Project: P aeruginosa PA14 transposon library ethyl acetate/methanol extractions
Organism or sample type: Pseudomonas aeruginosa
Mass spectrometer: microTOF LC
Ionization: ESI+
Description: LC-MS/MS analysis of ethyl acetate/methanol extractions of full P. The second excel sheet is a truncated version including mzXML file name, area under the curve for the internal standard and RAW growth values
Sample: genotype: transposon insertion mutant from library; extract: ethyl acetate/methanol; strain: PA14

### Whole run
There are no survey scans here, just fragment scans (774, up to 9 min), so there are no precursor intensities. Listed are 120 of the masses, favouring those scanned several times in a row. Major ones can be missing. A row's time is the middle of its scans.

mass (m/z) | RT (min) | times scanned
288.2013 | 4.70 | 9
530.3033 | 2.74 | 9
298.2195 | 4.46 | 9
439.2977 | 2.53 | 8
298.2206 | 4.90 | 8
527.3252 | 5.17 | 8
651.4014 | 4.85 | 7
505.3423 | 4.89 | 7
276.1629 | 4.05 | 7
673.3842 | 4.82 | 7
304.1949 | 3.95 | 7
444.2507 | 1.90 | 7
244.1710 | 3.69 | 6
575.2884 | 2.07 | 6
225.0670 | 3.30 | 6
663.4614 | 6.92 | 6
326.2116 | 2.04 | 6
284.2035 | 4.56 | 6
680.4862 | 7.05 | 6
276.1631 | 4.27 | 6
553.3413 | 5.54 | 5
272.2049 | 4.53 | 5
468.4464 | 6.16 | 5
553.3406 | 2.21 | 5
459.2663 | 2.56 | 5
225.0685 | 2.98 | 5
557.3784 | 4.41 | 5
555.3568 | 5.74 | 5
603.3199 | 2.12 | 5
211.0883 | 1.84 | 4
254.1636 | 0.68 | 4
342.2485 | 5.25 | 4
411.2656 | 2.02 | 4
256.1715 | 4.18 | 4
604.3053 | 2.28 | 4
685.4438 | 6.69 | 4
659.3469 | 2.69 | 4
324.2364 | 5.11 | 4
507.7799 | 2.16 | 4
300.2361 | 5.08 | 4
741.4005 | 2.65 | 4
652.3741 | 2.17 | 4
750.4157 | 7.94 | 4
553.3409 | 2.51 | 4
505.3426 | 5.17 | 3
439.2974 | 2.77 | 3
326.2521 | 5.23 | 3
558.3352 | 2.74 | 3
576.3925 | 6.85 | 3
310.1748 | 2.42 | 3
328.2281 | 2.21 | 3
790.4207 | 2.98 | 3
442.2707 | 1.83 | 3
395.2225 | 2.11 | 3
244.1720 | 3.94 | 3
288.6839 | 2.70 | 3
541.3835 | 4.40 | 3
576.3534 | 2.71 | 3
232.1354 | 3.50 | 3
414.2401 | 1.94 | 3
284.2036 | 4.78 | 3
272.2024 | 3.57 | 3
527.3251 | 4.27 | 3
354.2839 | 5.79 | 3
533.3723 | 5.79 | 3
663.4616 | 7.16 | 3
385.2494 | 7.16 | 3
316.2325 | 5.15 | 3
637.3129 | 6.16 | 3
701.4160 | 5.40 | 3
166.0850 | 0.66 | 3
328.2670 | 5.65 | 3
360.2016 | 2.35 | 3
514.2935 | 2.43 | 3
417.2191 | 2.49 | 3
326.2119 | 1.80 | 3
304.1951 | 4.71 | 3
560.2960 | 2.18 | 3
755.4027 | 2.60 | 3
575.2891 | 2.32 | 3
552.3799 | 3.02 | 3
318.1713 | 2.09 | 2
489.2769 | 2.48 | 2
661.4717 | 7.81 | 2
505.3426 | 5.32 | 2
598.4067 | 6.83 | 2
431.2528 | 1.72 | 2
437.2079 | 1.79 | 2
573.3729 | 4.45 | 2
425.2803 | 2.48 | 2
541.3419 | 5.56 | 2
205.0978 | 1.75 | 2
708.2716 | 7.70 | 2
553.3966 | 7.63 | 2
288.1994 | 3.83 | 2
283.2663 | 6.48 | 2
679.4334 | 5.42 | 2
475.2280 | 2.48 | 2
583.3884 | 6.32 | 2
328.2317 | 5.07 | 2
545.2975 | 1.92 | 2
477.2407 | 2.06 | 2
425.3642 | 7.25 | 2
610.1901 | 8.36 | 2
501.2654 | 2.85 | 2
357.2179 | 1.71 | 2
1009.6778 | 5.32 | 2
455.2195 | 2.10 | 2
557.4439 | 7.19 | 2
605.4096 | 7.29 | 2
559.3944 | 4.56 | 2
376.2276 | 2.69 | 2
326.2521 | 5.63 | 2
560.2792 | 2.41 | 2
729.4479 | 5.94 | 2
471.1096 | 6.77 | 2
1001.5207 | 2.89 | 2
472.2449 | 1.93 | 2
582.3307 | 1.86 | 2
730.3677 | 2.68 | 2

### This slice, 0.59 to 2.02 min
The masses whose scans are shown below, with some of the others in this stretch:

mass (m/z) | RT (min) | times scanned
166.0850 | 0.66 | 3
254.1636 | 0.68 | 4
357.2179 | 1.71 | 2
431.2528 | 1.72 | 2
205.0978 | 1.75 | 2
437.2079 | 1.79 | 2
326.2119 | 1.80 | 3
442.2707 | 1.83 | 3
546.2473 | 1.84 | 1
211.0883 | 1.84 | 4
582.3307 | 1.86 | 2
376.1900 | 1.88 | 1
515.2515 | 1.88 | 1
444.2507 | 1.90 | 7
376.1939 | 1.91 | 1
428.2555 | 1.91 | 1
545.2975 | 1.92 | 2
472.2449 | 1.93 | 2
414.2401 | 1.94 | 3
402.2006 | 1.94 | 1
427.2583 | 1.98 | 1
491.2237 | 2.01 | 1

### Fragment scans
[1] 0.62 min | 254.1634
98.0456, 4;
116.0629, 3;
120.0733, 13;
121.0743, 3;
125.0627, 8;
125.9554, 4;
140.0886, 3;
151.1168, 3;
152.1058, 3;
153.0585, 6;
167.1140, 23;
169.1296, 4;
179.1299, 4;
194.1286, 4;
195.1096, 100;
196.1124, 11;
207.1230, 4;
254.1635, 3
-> Best ion formula, uncertain: C11H20N5O2+. A better scan would help confirm this. (p = 0.60).
Chance of each structure for C11H19N5O2 [M+H]+: Verpacamide A, NC(N)=NCCCC1NC(=O)C2CCCN2C1=O: 0.26; not listed: 0.74

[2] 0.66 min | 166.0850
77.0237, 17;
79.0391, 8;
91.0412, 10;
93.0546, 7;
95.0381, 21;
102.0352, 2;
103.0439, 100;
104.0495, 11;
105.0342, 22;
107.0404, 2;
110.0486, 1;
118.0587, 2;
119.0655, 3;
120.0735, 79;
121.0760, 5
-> Best ion formula, uncertain: C9H12NO2+. A better scan would help confirm this. Some main peaks are unassigned, so the spectrum may be mixed.

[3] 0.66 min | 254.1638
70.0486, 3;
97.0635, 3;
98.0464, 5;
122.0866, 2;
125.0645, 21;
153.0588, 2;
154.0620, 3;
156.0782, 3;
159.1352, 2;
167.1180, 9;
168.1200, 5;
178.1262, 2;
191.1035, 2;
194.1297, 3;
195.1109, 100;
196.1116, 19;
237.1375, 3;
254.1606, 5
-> Tentatively Verpacamide A, NC(N)=NCCCC1NC(=O)C2CCCN2C1=O or a related isomer (C11H19N5O2, [M+H]+). (p = 0.64).
Peaks: 167.1180 C9H15N2O+; 254.1606 precursor

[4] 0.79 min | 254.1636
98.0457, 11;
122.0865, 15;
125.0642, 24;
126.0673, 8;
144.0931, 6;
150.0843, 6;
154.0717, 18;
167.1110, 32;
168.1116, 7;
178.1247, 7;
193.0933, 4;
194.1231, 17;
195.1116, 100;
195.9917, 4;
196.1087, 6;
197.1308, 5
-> Best ion formula, uncertain: C11H20N5O2+. A better scan would help confirm this. (p = 0.71).
Peaks: 154.0717 C5H8N5O+; 195.1116 C10H15N2O2+; 196.1087 C9H14N3O2+
Chance of each structure for C11H19N5O2 [M+H]+: Verpacamide A, NC(N)=NCCCC1NC(=O)C2CCCN2C1=O: 0.27; not listed: 0.73

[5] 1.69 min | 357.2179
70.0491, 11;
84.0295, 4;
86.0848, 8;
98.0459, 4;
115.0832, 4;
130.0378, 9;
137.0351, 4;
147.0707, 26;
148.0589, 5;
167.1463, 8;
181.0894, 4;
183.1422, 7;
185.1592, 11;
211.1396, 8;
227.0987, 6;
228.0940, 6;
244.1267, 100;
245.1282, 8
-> Tentatively Ile-Pro-Gln, CCC(C)C(N)C(=O)N1CCCC1C(=O)NC(CCC(N)=O)C(=O)O or a related isomer (C16H28N4O5, [M+H]+). (p = 0.52).
Peaks: 211.1396 C6H19N4O4+; 244.1267 C10H18N3O4+
Chance of each structure for C16H28N4O5 [M+H]+: Ile-Pro-Gln, CCC(C)C(N)C(=O)N1CCCC1C(=O)NC(CCC(N)=O)C(=O)O: 0.25; Leu-Pro-Gln, CC(C)CC(N)C(=O)N1CCCC1C(=O)NC(CCC(N)=O)C(=O)O: 0.15; not listed: 0.60

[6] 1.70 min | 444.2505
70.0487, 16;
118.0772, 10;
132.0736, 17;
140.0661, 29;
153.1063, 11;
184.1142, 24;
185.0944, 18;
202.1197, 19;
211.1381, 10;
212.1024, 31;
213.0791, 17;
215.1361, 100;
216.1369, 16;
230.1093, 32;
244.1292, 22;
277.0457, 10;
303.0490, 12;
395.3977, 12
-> Ion C19H34N5O7+, likely [M+H]+ of C19H33N5O7; structure open. A better scan would help confirm this. (p = 0.78).
Peaks: 184.1142 C13H14N+; 202.1197 C8H16N3O3+; 211.1381 C6H19N4O4+; 212.1024 C9H14N3O3+; 244.1292 C10H18N3O4+

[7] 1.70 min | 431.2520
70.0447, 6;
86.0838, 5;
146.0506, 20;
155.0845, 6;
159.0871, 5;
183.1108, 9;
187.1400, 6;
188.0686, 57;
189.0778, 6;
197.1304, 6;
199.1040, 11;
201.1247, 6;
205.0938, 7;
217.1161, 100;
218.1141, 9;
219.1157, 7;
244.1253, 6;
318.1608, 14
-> Best ion formula, uncertain: C24H35N2O5+. A better scan would help confirm this. (p = 0.77).
Peaks: 155.0845 C12H11+; 183.1108 C9H15N2O2+; 201.1247 C9H17N2O3+; 217.1161 C9H17N2O4+; 219.1157 C17H15+

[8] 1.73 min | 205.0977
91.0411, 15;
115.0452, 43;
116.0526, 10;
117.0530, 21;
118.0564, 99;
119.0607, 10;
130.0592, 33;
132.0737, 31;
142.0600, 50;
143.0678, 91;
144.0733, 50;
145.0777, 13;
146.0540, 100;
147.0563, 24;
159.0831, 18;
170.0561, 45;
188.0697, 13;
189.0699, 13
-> Best ion formula, uncertain: C11H13N2O2+. Some main peaks are unassigned, so the spectrum may be mixed.

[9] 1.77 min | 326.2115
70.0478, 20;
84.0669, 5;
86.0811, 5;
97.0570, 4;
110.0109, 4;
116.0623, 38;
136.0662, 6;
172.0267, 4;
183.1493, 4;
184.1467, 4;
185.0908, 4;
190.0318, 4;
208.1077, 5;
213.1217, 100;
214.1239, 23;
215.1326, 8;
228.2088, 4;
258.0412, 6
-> Best ion formula, uncertain: C16H28N3O4+. A better scan would help confirm this. (p = 0.69).
Peaks: 183.1493 C10H19N2O+; 208.1077 C10H14N3O2+; 213.1217 C10H17N2O3+; 228.2088 C12H26N3O+
Chance of each structure for C16H27N3O4 [M+H]+: Ile-Pro-Pro, CCC(C)C(N)C(=O)N1CCCC1C(=O)N1CCCC1C(=O)O: 0.21; Leu-Pro-Pro, CC(C)CC(N)C(=O)N1CCCC1C(=O)N1CCCC1C(=O)O: 0.19; not listed: 0.60

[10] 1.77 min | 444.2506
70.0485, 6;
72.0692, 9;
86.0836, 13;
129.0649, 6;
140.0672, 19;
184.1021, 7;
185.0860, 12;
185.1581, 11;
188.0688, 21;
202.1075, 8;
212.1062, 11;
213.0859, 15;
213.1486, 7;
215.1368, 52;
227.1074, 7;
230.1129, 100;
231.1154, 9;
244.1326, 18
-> Ion C19H34N5O7+, likely [M+H]+ of C19H33N5O7; structure open. A better scan would help confirm this. (p = 0.77).
Peaks: 129.0649 C5H9N2O2+; 212.1062 C14H14NO+; 213.0859 C9H13N2O4+; 213.1486 C12H21O3+; 227.1074 C15H15O2+; 230.1129 C9H16N3O4+; 244.1326 C15H18NO2+
Chance of each structure for C19H33N5O7 [M+H]+: CC(C)C(NC(=O)C1CCCN1C(=O)C(NC(=O)C(N)CCC(N)=O)C(C)O)C(=O)O (in silico): 0.10; not listed: 0.90

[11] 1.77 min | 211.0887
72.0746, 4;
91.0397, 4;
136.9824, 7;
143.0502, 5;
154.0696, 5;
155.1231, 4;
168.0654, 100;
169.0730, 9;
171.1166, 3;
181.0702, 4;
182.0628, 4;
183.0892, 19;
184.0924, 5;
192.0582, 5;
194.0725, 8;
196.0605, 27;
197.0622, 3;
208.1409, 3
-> Best ion formula, uncertain: C13H11N2O+. A better scan would help confirm this. Some main peaks are unassigned, so the spectrum may be mixed.

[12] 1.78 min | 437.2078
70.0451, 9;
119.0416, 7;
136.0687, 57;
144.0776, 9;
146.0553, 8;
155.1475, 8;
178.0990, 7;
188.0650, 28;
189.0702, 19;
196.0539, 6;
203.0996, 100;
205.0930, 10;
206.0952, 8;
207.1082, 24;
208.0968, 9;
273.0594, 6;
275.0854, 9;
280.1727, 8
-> Ion formula C20H29N4O7+; adduct and structure open. A better scan would help confirm this.

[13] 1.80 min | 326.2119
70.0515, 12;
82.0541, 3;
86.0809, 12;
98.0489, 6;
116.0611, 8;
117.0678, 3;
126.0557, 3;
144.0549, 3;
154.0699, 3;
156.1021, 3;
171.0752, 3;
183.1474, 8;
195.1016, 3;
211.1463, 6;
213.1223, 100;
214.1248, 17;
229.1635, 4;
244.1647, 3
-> Best ion formula, uncertain: C16H28N3O4+. A better scan would help confirm this. (p = 0.62).
Peaks: 183.1474 C10H19N2O+; 211.1463 C11H19N2O2+; 213.1223 C10H17N2O3+
Chance of each structure for C16H27N3O4 [M+H]+: Leu-Pro-Pro, CC(C)CC(N)C(=O)N1CCCC1C(=O)N1CCCC1C(=O)O: 0.23; Ile-Pro-Pro, CCC(C)C(N)C(=O)N1CCCC1C(=O)N1CCCC1C(=O)O: 0.18; not listed: 0.59

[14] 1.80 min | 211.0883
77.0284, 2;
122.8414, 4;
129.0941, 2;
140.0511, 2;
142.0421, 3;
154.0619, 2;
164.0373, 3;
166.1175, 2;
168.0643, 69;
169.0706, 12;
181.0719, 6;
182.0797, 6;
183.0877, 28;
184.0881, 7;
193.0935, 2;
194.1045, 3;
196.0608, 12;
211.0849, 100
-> Best ion formula, uncertain: C13H11N2O+. A better scan would help confirm this.

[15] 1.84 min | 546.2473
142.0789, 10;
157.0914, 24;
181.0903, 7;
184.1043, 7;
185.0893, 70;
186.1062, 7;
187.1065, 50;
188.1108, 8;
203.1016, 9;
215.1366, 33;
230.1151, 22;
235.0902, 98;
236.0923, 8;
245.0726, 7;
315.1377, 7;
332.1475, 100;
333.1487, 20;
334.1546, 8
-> Ion C22H36N5O11+, likely [M+H]+ of C22H35N5O11; structure open. A better scan would help confirm this. (p = 0.78).
Peaks: 187.1065 C8H15N2O3+; 203.1016 C8H15N2O4+; 235.0902 C8H15N2O6+; 315.1377 C10H23N2O9+

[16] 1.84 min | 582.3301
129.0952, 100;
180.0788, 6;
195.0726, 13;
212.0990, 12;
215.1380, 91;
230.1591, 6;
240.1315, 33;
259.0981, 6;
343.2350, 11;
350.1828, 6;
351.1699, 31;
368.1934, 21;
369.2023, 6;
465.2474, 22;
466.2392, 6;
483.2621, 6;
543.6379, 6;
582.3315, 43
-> Ion C26H44N7O8+, likely [M+H]+ of C26H43N7O8; structure open. A better scan would help confirm this. (p = 0.89).
Peaks: 195.0726 C4H11N4O5+; 215.1380 C10H19N2O3+; 230.1591 C9H20N5O2+; 351.1699 C16H23N4O5+; 368.1934 C16H26N5O5+
Chance of each structure for C26H43N7O8 [M+H]+: CC(C)C(NC(=O)C1CCCN1C(=O)C(CCCCN)NC(=O)C(CCC(N)=O)NC(=O)C1CCC(=O)N1)C(=O)O (in silico): 0.14; not listed: 0.86

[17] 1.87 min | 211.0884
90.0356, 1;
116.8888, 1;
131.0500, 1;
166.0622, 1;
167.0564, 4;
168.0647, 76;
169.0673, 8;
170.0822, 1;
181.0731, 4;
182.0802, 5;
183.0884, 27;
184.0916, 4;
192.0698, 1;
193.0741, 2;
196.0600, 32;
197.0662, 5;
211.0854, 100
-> Best ion formula, uncertain: C13H11N2O+. A better scan would help confirm this. Some main peaks are unassigned, so the spectrum may be mixed.

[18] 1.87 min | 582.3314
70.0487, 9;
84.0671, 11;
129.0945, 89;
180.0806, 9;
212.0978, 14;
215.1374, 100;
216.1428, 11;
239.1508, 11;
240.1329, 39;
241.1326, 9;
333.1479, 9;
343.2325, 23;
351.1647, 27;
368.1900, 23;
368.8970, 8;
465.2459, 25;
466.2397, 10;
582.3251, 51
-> Ion C26H44N7O8+, likely [M+H]+ of C26H43N7O8; structure open. A better scan would help confirm this. (p = 0.83).
Peaks: 180.0806 C13H10N+; 241.1326 C15H17N2O+; 582.3251 precursor
Chance of each structure for C26H43N7O8 [M+H]+: CC(C)C(NC(=O)C1CCCN1C(=O)C(CCCCN)NC(=O)C(CCC(N)=O)NC(=O)C1CCC(=O)N1)C(=O)O (in silico): 0.14; not listed: 0.86

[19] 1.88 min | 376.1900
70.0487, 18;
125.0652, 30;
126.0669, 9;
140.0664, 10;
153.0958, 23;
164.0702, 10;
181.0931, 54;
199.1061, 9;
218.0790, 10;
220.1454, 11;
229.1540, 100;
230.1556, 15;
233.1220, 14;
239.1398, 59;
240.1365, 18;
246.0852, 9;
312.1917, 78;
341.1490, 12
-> Best ion formula, uncertain: C19H26N3O5+. A better scan would help confirm this. (p = 0.69).
Peaks: 164.0702 C9H10NO2+; 199.1061 C9H15N2O3+; 220.1454 C12H18N3O+; 229.1540 C11H21N2O3+; 239.1398 C12H19N2O3+; 246.0852 C12H12N3O3+; 341.1490 C19H21N2O4+
Chance of each structure for C19H25N3O5 [M+H]+: Pro-Tyr-Pro, O=C(NC(Cc1ccc(O)cc1)C(=O)N1CCCC1C(=O)O)C1CCCN1: 0.24; not listed: 0.76

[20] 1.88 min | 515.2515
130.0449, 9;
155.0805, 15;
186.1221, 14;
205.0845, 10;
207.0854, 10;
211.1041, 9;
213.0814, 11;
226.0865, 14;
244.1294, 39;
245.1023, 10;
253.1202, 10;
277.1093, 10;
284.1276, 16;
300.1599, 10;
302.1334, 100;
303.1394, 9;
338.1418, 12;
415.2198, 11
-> Ion C21H35N6O9+, likely [M+H]+ of C21H34N6O9; structure open. A better scan would help confirm this. (p = 0.74).
Peaks: 155.0805 C7H11N2O2+; 211.1041 C5H15N4O5+; 213.0814 C4H13N4O6+; 226.0865 C14H12NO2+; 244.1294 C10H18N3O4+; 300.1599 C18H22NO3+; 415.2198 C18H31N4O7+
Chance of each structure for C21H34N6O9 [M+H]+: CC(C)C(NC(=O)C(N)CC(N)=O)C(=O)N1CCCC1C(=O)NCC(=O)NC(CCC(=O)O)C(=O)O (in silico): 0.15; not listed: 0.85

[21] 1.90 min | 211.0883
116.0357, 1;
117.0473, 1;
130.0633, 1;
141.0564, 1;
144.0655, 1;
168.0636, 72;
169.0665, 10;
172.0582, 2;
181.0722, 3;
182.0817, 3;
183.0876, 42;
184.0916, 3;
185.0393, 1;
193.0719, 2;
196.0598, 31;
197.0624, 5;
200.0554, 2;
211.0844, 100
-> Best ion formula, uncertain: C13H11N2O+. A better scan would help confirm this. Some main peaks are unassigned, so the spectrum may be mixed.

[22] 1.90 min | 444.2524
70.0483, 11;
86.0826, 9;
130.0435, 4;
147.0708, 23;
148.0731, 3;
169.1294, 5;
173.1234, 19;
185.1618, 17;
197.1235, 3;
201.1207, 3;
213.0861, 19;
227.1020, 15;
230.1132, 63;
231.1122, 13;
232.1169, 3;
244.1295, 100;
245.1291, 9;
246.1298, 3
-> Ion C19H34N5O7+, likely [M+H]+ of C19H33N5O7; structure open. (p = 0.88).
Peaks: 213.0861 C9H13N2O4+; 227.1020 C10H15N2O4+; 230.1132 C9H16N3O4+; 231.1122 C13H15N2O2+; 244.1295 C10H18N3O4+
Chance of each structure for C19H33N5O7 [M+H]+: CCC(C)C(NC(=O)C(N)CO)C(=O)N1CCCC1C(=O)NC(CCC(N)=O)C(=O)O (in silico): 0.09; CC(C)CC(NC(=O)C(N)CO)C(=O)N1CCCC1C(=O)NC(CCC(N)=O)C(=O)O (in silico): 0.06; not listed: 0.85

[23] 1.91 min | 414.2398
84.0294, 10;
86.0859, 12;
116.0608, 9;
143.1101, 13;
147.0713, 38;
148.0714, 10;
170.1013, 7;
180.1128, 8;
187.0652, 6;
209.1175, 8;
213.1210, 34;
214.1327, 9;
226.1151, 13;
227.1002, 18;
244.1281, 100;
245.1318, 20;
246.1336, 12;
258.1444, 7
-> Best ion formula, uncertain: C18H32N5O6+. A better scan would help confirm this. (p = 0.70).
Peaks: 148.0714 C4H10N3O3+; 180.1128 C9H14N3O+; 209.1175 C12H17O3+; 214.1327 C13H16N3+; 226.1151 C5H16N5O5+; 244.1281 C10H18N3O4+; 258.1444 C11H20N3O4+

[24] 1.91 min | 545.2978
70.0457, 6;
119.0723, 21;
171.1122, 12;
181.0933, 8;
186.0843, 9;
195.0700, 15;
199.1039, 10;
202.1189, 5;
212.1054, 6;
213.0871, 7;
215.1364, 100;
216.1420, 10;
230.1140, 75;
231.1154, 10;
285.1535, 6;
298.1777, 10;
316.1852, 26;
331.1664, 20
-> Ion C23H41N6O9+, likely [M+H]+ of C23H40N6O9; structure open. A better scan would help confirm this. (p = 0.90).
Peaks: 171.1122 C8H15N2O2+; 181.0933 C4H13N4O4+; 199.1039 C4H15N4O5+; 202.1189 C8H16N3O3+; 230.1140 C9H16N3O4+
Chance of each structure for C23H40N6O9 [M+H]+: CC(C)C(NC(=O)C1CCCN1C(=O)C(NC(=O)C(CCC(N)=O)NC(=O)C(N)C(C)O)C(C)O)C(=O)O (in silico): 0.15; not listed: 0.85

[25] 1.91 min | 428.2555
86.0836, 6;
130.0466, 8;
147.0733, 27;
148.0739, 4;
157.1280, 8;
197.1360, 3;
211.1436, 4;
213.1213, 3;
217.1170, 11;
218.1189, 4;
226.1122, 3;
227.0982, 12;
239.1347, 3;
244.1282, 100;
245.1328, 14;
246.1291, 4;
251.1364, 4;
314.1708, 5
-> Ion C19H34N5O6+, likely [M+H]+ of C19H33N5O6; structure open. A better scan would help confirm this. (p = 0.82).
Peaks: 217.1170 C9H17N2O4+; 227.0982 C5H15N4O6+; 244.1282 C10H18N3O4+; 314.1708 C14H24N3O5+
Chance of each structure for C19H33N5O6 [M+H]+: CCC(C)C(NC(=O)C(C)N)C(=O)N1CCCC1C(=O)NC(CCC(N)=O)C(=O)O (in silico): 0.11; CC(C)CC(NC(=O)C(C)N)C(=O)N1CCCC1C(=O)NC(CCC(N)=O)C(=O)O (in silico): 0.07; not listed: 0.82

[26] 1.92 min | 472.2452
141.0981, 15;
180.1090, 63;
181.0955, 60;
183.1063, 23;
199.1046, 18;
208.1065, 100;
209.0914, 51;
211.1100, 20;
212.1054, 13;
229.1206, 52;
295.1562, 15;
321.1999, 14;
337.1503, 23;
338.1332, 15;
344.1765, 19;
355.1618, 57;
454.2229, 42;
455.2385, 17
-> Ion C20H34N5O8+, likely [M+H]+ of C20H33N5O8; structure open. A better scan would help confirm this. (p = 0.74).
Peaks: 199.1046 C4H15N4O5+; 208.1065 C10H14N3O2+; 209.0914 C10H13N2O3+; 321.1999 C14H29N2O6+; 337.1503 C15H21N4O5+; 344.1765 C10H26N5O8+; 355.1618 C15H23N4O6+

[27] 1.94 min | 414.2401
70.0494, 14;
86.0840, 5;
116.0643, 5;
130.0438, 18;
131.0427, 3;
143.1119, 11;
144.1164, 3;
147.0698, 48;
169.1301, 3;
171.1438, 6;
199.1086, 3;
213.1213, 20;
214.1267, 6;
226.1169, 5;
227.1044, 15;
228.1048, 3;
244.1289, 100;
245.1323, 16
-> Best ion formula, uncertain: C18H32N5O6+. A better scan would help confirm this. (p = 0.66).
Peaks: 244.1289 C10H18N3O4+

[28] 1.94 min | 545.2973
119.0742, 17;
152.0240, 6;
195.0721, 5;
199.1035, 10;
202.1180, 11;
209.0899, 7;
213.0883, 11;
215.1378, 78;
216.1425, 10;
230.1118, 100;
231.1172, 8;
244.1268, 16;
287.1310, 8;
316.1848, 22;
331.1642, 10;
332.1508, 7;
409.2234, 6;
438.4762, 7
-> Ion C23H41N6O9+, likely [M+H]+ of C23H40N6O9; structure open. A better scan would help confirm this. (p = 0.72).
Peaks: 195.0721 C4H11N4O5+; 199.1035 C4H15N4O5+; 202.1180 C8H16N3O3+; 215.1378 C10H19N2O3+; 331.1642 C13H23N4O6+
Chance of each structure for C23H40N6O9 [M+H]+: CC(C)C(NC(=O)C1CCCN1C(=O)C(NC(=O)C(CCC(N)=O)NC(=O)C(N)C(C)O)C(C)O)C(=O)O (in silico): 0.11; not listed: 0.89

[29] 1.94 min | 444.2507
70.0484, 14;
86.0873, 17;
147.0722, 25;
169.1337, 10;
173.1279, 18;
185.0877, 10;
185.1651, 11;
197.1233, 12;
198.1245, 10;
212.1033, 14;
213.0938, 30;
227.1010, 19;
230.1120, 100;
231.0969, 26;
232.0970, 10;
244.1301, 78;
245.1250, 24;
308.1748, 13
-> Ion C19H34N5O7+, likely [M+H]+ of C19H33N5O7; structure open. A better scan would help confirm this. (p = 0.73).
Peaks: 169.1337 C9H17N2O+; 173.1279 C8H17N2O2+; 185.1651 C10H21N2O+; 197.1233 C5H17N4O4+; 198.1245 C9H16N3O2+; 212.1033 C9H14N3O3+; 231.0969 C9H15N2O5+; 232.0970 C13H14NO3+; 244.1301 C10H18N3O4+; 245.1250 C9H17N4O4+; 308.1748 C14H22N5O3+
Chance of each structure for C19H33N5O7 [M+H]+: CC(C)C(NC(=O)C1CCCN1C(=O)C(NC(=O)C(N)CCC(N)=O)C(C)O)C(=O)O (in silico): 0.10; not listed: 0.90

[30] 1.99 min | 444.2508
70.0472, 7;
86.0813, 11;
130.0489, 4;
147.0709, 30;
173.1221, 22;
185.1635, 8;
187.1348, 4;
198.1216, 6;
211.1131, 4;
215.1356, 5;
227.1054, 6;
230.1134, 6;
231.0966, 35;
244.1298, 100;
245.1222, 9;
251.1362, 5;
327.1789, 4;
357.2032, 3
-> Ion C19H34N5O7+, likely [M+H]+ of C19H33N5O7; structure open. A better scan would help confirm this. (p = 0.82).
Peaks: 130.0489 C5H8NO3+; 211.1131 C15H15O+; 227.1054 C15H15O2+; 230.1134 C9H16N3O4+; 231.0966 C9H15N2O5+; 244.1298 C10H18N3O4+; 245.1222 C9H17N4O4+

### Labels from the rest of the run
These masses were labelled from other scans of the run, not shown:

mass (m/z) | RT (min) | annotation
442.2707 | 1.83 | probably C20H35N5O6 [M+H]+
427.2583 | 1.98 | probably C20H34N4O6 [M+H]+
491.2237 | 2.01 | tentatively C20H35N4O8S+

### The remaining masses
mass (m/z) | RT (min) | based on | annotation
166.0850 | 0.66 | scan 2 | tentatively C9H12NO2+ (the spectrum may be mixed)
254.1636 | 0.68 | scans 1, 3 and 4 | tentatively Verpacamide A or an isomer, C11H19N5O2 [M+H]+
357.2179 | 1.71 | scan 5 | tentatively Ile-Pro-Gln or an isomer, C16H28N4O5 [M+H]+
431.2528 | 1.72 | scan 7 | tentatively C24H35N2O5+
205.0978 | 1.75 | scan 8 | tentatively C11H13N2O2+ (the spectrum may be mixed)
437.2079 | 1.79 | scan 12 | probably C20H29N4O7+
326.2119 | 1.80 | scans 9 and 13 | tentatively C16H28N3O4+
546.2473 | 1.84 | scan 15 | probably C22H35N5O11 [M+H]+
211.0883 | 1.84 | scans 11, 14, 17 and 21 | tentatively C13H11N2O+ (the spectrum may be mixed)
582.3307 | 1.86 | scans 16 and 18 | probably C26H43N7O8 [M+H]+
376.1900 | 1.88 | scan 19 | tentatively C19H26N3O5+
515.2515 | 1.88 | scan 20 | probably C21H34N6O9 [M+H]+
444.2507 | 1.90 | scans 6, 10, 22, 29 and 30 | probably C19H33N5O7 [M+H]+
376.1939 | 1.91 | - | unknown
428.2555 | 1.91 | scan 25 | probably C19H33N5O6 [M+H]+
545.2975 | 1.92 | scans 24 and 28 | probably C23H40N6O9 [M+H]+
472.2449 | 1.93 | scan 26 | probably C20H33N5O8 [M+H]+
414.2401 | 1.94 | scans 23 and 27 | tentatively C18H32N5O6+
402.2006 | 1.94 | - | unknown